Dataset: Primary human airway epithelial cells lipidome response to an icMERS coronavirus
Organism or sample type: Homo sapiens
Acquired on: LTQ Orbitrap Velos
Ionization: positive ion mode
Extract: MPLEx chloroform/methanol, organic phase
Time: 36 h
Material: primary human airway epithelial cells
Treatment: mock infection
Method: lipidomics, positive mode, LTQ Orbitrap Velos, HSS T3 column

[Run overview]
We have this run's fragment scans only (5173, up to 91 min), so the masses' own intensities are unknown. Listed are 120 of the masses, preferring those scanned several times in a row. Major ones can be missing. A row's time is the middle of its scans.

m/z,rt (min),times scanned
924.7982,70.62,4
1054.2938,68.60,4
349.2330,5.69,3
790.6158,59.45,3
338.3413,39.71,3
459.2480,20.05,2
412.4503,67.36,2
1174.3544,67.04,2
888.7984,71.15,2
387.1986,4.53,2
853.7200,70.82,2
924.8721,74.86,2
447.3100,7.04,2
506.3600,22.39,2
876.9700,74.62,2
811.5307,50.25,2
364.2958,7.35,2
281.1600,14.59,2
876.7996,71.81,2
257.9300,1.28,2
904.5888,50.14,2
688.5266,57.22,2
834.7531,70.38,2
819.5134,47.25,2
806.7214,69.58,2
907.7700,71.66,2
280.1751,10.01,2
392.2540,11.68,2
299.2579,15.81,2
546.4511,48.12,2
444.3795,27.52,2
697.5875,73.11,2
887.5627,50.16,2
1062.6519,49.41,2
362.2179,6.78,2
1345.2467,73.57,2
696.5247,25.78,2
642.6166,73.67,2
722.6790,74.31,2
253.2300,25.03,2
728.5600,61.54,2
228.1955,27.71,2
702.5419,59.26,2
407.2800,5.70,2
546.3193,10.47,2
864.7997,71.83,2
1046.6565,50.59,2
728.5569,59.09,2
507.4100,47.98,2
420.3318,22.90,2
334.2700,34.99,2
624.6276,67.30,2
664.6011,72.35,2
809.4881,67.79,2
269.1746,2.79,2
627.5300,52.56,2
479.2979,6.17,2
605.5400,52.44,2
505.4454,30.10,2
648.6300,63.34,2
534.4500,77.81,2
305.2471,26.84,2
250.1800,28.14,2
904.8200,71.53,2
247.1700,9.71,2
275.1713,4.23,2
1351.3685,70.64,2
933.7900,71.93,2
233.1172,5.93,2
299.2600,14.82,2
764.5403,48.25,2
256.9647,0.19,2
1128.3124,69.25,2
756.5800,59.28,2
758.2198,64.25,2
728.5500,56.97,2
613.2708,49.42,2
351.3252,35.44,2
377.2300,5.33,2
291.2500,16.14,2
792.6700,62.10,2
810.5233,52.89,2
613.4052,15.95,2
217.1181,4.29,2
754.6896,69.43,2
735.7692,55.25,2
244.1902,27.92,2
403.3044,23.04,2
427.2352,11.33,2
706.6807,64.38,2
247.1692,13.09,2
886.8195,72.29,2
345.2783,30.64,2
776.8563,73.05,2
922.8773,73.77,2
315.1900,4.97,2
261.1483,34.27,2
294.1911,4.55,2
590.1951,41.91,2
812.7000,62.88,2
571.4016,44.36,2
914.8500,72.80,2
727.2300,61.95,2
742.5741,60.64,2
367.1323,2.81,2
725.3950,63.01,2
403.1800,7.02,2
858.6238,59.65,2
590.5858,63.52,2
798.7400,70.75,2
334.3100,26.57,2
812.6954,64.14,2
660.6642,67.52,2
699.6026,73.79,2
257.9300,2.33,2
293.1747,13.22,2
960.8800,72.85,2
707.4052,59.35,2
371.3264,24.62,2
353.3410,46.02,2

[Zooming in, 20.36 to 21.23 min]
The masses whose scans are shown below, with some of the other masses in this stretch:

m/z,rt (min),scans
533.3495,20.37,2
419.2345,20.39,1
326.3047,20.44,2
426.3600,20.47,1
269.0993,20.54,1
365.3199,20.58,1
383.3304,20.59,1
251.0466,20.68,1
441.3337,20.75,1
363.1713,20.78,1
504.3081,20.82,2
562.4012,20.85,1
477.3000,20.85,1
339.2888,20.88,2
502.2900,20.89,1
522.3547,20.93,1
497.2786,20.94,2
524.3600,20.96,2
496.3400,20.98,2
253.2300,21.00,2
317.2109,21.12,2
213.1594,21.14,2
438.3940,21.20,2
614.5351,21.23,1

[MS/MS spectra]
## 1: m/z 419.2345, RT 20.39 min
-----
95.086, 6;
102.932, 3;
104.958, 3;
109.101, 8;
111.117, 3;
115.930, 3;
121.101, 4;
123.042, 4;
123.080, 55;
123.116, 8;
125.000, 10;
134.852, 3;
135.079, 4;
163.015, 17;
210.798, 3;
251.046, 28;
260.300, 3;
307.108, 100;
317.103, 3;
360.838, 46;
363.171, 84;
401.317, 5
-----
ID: Ion C24H36O4P+, likely [M+H]+ of C24H35O4P; structure open. (p = 0.91). Likely class: Organic phosphoric acids and derivatives.
Peak assignments:
- 363.171 = C20H28O4P+
- 307.108 = C16H20O4P+
- 251.046 = C12H12O4P+
- 163.015 = C5H8O4P+
- 125.000 = C2H6O4P+
- 123.116 = C9H15+
- 123.080 = C8H11O+
- 109.101 = C8H13+
- 95.086 = C7H11+

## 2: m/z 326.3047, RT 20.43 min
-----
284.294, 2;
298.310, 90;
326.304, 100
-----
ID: The ion is C20H40NO2+. (p = 1.00).
Peak assignments:
- 326.304 = C20H40NO2+ (precursor)
- 298.310 = C19H40NO+

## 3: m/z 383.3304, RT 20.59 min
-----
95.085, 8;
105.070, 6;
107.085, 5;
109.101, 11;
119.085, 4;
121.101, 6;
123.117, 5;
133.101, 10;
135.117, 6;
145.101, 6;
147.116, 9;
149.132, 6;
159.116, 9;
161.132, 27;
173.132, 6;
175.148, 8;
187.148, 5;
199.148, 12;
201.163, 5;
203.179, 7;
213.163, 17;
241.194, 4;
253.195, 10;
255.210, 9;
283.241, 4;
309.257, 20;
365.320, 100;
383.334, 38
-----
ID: The ion is C27H43O+. (p = 1.00). Likely class: Steroids and steroid derivatives.
Peak assignments:
- 383.334 = C27H43O+ (precursor)
- 365.320 = C27H41+
- 309.257 = C23H33+
- 283.241 = C21H31+
- 255.210 = C19H27+
- 253.195 = C19H25+
- 241.194 = C18H25+
- 213.163 = C16H21+
- 203.179 = C15H23+
- 201.163 = C15H21+
- 199.148 = C15H19+
- 187.148 = C14H19+
- 175.148 = C13H19+
- 173.132 = C13H17+
- 161.132 = C12H17+
- 159.116 = C12H15+
- 149.132 = C11H17+
- 147.116 = C11H15+
- 145.101 = C11H13+
- 135.117 = C10H15+
- 133.101 = C10H13+
- 123.117 = C9H15+
- 121.101 = C9H13+
- 119.085 = C9H11+
- 109.101 = C8H13+
- 107.085 = C8H11+
- 105.070 = C8H9+
- 95.085 = C7H11+

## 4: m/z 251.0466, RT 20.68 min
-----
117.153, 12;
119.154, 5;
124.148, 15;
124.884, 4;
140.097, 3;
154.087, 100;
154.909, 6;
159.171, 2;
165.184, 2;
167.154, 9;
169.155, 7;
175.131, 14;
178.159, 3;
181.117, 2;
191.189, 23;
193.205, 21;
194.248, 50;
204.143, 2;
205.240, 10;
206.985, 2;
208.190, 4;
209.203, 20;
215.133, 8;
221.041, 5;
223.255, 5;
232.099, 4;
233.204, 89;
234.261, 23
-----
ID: Formula: undetermined. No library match.

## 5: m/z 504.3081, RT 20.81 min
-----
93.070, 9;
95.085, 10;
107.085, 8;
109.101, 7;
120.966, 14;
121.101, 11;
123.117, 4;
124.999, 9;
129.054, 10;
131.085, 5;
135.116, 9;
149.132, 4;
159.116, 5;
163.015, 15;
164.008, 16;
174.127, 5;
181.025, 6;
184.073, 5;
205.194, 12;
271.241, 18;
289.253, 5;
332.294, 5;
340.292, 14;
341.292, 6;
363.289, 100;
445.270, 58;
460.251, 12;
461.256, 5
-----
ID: The ion is C25H47NO7P+. (p = 0.99). Likely class: Glycerophospholipids.
Peak assignments:
- 445.270 = C23H42O6P+
- 363.289 = C23H39O3+
- 332.294 = C22H38NO+
- 289.253 = C20H33O+
- 271.241 = C20H31+
- 205.194 = C15H25+
- 184.073 = C5H15NO4P+
- 181.025 = C5H10O5P+
- 174.127 = C12H16N+
- 163.015 = C5H8O4P+
- 159.116 = C12H15+
- 135.116 = C10H15+
- 131.085 = C10H11+
- 129.054 = C6H9O3+
- 124.999 = C2H6O4P+
- 123.117 = C9H15+
- 121.101 = C9H13+
- 109.101 = C8H13+
- 107.085 = C8H11+
- 95.085 = C7H11+
- 93.070 = C7H9+

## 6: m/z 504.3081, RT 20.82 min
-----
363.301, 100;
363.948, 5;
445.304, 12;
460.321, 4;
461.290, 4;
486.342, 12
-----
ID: The ion is C25H47NO7P+. (p = 0.97). Likely class: Glycerophospholipids. A better scan would help confirm this.
Peak assignments:
- 363.301 = C20H44O3P+

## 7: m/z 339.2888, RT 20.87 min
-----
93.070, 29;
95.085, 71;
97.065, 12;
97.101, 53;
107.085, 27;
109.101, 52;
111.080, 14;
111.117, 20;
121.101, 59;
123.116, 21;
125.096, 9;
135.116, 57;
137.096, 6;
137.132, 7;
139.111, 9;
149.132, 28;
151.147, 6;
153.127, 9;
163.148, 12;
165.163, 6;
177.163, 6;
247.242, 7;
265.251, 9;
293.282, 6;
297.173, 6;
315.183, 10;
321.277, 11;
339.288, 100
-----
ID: The ion is C21H39O3+. (p = 1.00).
Peak assignments:
- 339.288 = C21H39O3+ (precursor)
- 321.277 = C21H37O2+
- 293.282 = C20H37O+
- 265.251 = C18H33O+
- 247.242 = C18H31+
- 177.163 = C13H21+
- 165.163 = C12H21+
- 163.148 = C12H19+
- 153.127 = C10H17O+
- 151.147 = C11H19+
- 149.132 = C11H17+
- 139.111 = C9H15O+
- 137.132 = C10H17+
- 137.096 = C9H13O+
- 135.116 = C10H15+
- 125.096 = C8H13O+
- 123.116 = C9H15+
- 121.101 = C9H13+
- 111.117 = C8H15+
- 111.080 = C7H11O+
- 109.101 = C8H13+
- 107.085 = C8H11+
- 97.101 = C7H13+
- 97.065 = C6H9O+
- 95.085 = C7H11+
- 93.070 = C7H9+

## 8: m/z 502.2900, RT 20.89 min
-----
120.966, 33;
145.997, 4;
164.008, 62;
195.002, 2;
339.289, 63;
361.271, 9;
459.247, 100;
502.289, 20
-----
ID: Level 3: C23H46NO7P | [M+Na]+ | LPE 18:1 or isomer. Compound class: lysophosphatidylethanolamine.
Peak assignments:
- 502.289 = C23H46NNaO7P+ (precursor)
- 459.247 = C21H41NaO7P+
- 361.271 = C21H38NaO3+
- 339.289 = C21H39O3+
- 195.002 = C3H9NaO6P+
- 164.008 = C2H8NNaO4P+
- 145.997 = C2H6NNaO3P+

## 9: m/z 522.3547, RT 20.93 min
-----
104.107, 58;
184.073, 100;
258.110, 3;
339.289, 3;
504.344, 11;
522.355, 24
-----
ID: lysophosphatidylcholine; LPC 18:1; C26H52NO7P; [M+H]+. The chain is known only by its carbons and double bonds.
Peak assignments:
- 522.355 = C26H53NO7P+ (precursor)
- 504.344 = C26H51NO6P+
- 184.073 = C5H15NO4P+
- 104.107 = C5H14NO+

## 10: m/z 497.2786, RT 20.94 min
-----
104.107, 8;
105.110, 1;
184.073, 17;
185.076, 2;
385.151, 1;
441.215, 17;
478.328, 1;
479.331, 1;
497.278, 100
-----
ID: Neutral losses: C4H8 to 441.215. Low-mass fragments fit 104.107 C5H14NO+. Possible markers: 104.107 (choline). Formula: undetermined. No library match.

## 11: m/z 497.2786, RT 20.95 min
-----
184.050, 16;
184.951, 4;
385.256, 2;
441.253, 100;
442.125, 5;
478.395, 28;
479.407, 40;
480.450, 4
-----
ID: Ion C28H43NaO4P+, likely [M+Na]+ of C28H43O4P; structure open. (p = 0.83) Likely class: Organic phosphoric acids and derivatives. Another ion of the same compound would help confirm this.

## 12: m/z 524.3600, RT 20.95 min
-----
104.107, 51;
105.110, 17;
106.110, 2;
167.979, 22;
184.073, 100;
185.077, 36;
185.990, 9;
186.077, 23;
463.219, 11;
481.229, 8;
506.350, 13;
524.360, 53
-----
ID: The ion is C26H53NO7P+. (p = 0.94) Likely class: Glycerophospholipids. The selected precursor is its M+2 isotope peak.

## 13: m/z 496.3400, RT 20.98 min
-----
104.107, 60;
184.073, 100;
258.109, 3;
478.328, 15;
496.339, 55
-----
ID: LPC 16:0, C24H50NO7P, [M+H]+; lysophosphatidylcholine by its class-specific fragments.
Peak assignments:
- 496.339 = C24H51NO7P+ (precursor)
- 478.328 = C24H49NO6P+
- 184.073 = C5H15NO4P+
- 104.107 = C5H14NO+

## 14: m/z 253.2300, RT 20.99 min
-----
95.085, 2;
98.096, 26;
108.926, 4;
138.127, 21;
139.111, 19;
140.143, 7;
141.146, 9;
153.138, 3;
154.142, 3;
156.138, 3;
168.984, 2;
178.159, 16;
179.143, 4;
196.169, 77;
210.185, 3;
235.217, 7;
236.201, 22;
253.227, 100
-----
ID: Formula: undetermined. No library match.

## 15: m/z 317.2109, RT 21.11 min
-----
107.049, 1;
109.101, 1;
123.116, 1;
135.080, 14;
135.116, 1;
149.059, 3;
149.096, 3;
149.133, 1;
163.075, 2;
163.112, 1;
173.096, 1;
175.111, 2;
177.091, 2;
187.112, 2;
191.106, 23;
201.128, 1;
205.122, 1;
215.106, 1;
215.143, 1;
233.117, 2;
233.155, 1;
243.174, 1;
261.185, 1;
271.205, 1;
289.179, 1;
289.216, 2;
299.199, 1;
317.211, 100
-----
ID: The ion is C20H29O3+. (p = 0.99).
Peak assignments:
- 317.211 = C20H29O3+ (precursor)
- 289.216 = C19H29O2+
- 289.179 = C18H25O3+
- 271.205 = C19H27O+
- 261.185 = C17H25O2+
- 243.174 = C17H23O+
- 233.117 = C14H17O3+
- 215.143 = C15H19O+
- 215.106 = C14H15O2+
- 201.128 = C14H17O+
- 191.106 = C12H15O2+
- 187.112 = C13H15O+
- 177.091 = C11H13O2+
- 175.111 = C12H15O+
- 173.096 = C12H13O+
- 163.112 = C11H15O+
- 163.075 = C10H11O2+
- 149.096 = C10H13O+
- 149.059 = C9H9O2+
- 135.080 = C9H11O+
- 109.101 = C8H13+
- 107.049 = C7H7O+

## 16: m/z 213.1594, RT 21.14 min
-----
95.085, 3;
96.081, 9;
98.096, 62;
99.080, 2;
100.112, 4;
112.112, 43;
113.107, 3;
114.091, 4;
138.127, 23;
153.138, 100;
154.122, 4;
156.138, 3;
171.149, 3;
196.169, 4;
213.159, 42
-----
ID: Ion C11H21N2O2+, likely [M+H]+ of C11H20N2O2; structure open. (p = 0.90).
Peak assignments:
- 213.159 = C11H21N2O2+ (precursor)
- 153.138 = C9H17N2+
- 138.127 = C9H16N+
- 114.091 = C6H12NO+
- 112.112 = C7H14N+
- 98.096 = C6H12N+
- 96.081 = C6H10N+

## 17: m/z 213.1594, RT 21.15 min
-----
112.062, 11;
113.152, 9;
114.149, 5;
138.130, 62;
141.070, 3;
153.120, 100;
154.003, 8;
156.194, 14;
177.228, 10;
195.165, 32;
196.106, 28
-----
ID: The ion is C11H21N2O2+. A better scan would help confirm this. Some main peaks are unassigned, so the spectrum may be mixed.

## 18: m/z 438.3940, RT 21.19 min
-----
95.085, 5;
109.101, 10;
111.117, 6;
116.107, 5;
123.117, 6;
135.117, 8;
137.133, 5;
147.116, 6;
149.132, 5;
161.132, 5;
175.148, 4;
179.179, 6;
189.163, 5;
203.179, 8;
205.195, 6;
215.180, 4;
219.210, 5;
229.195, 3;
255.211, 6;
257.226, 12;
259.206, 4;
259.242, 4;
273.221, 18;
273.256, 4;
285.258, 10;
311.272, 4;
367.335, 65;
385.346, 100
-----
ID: Ion C27H52NO3+, likely [M+NH4]+ of C27H48O3; structure open. (p = 0.80). Likely class: Steroids and steroid derivatives.
Ranked candidates for C27H48O3 [M+NH4]+:
- Cholestane-3,5,6-triol, CC(C)CCCC(C)C1CCC2C3CC(O)C4(O)CC(O)CCC4(C)C3CCC12C, p=7%
- 5beta-Cholestane-3beta,7alpha,25-triol, CC(CCCC(C)(C)O)C1CCC2C3C(O)CC4CC(O)CCC4(C)C3CCC12C, p=4%
- 5beta-cholestane-3alpha,7alpha,12alpha-triol, CC(C)CCCC(C)C1CCC2C3C(O)CC4CC(O)CCC4(C)C3CC(O)C12C, p=4%
- other, p=85%
Peak assignments:
- 385.346 = C27H45O+
- 367.335 = C27H43+
- 219.210 = C16H27+
- 215.180 = C16H23+
- 205.195 = C15H25+
- 203.179 = C15H23+
- 189.163 = C14H21+
- 179.179 = C13H23+
- 175.148 = C13H19+
- 161.132 = C12H17+
- 149.132 = C11H17+
- 147.116 = C11H15+
- 137.133 = C10H17+
- 135.117 = C10H15+
- 123.117 = C9H15+
- 111.117 = C8H15+
- 109.101 = C8H13+
- 95.085 = C7H11+

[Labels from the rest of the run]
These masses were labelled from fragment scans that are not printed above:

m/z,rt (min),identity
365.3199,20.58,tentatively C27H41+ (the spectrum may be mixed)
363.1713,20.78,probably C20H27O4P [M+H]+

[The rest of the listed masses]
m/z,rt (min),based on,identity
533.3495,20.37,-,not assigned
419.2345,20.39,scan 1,probably C24H35O4P [M+H]+
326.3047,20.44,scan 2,C20H40NO2+
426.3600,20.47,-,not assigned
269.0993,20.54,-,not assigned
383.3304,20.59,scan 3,C27H43O+
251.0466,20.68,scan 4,not assigned
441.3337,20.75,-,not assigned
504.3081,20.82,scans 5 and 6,C25H47NO7P+
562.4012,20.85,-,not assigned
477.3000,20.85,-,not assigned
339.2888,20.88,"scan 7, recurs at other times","C21H39O3+ (perhaps background, or a peak's tail)"
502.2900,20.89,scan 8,"tentatively LPE 18:1 or an isomer, C23H46NO7P [M+Na]+"
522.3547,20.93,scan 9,"LPC 18:1, C26H52NO7P [M+H]+"
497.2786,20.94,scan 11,probably C28H43O4P [M+Na]+
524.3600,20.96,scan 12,perhaps an isotope peak of C26H53NO7P+
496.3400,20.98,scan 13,"LPC 16:0, C24H50NO7P [M+H]+"
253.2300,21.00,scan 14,not assigned
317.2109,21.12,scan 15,C20H29O3+
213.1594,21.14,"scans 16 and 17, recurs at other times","probably C11H20N2O2 [M+H]+ (perhaps background, or a peak's tail)"
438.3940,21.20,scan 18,probably C27H48O3 [M+NH4]+
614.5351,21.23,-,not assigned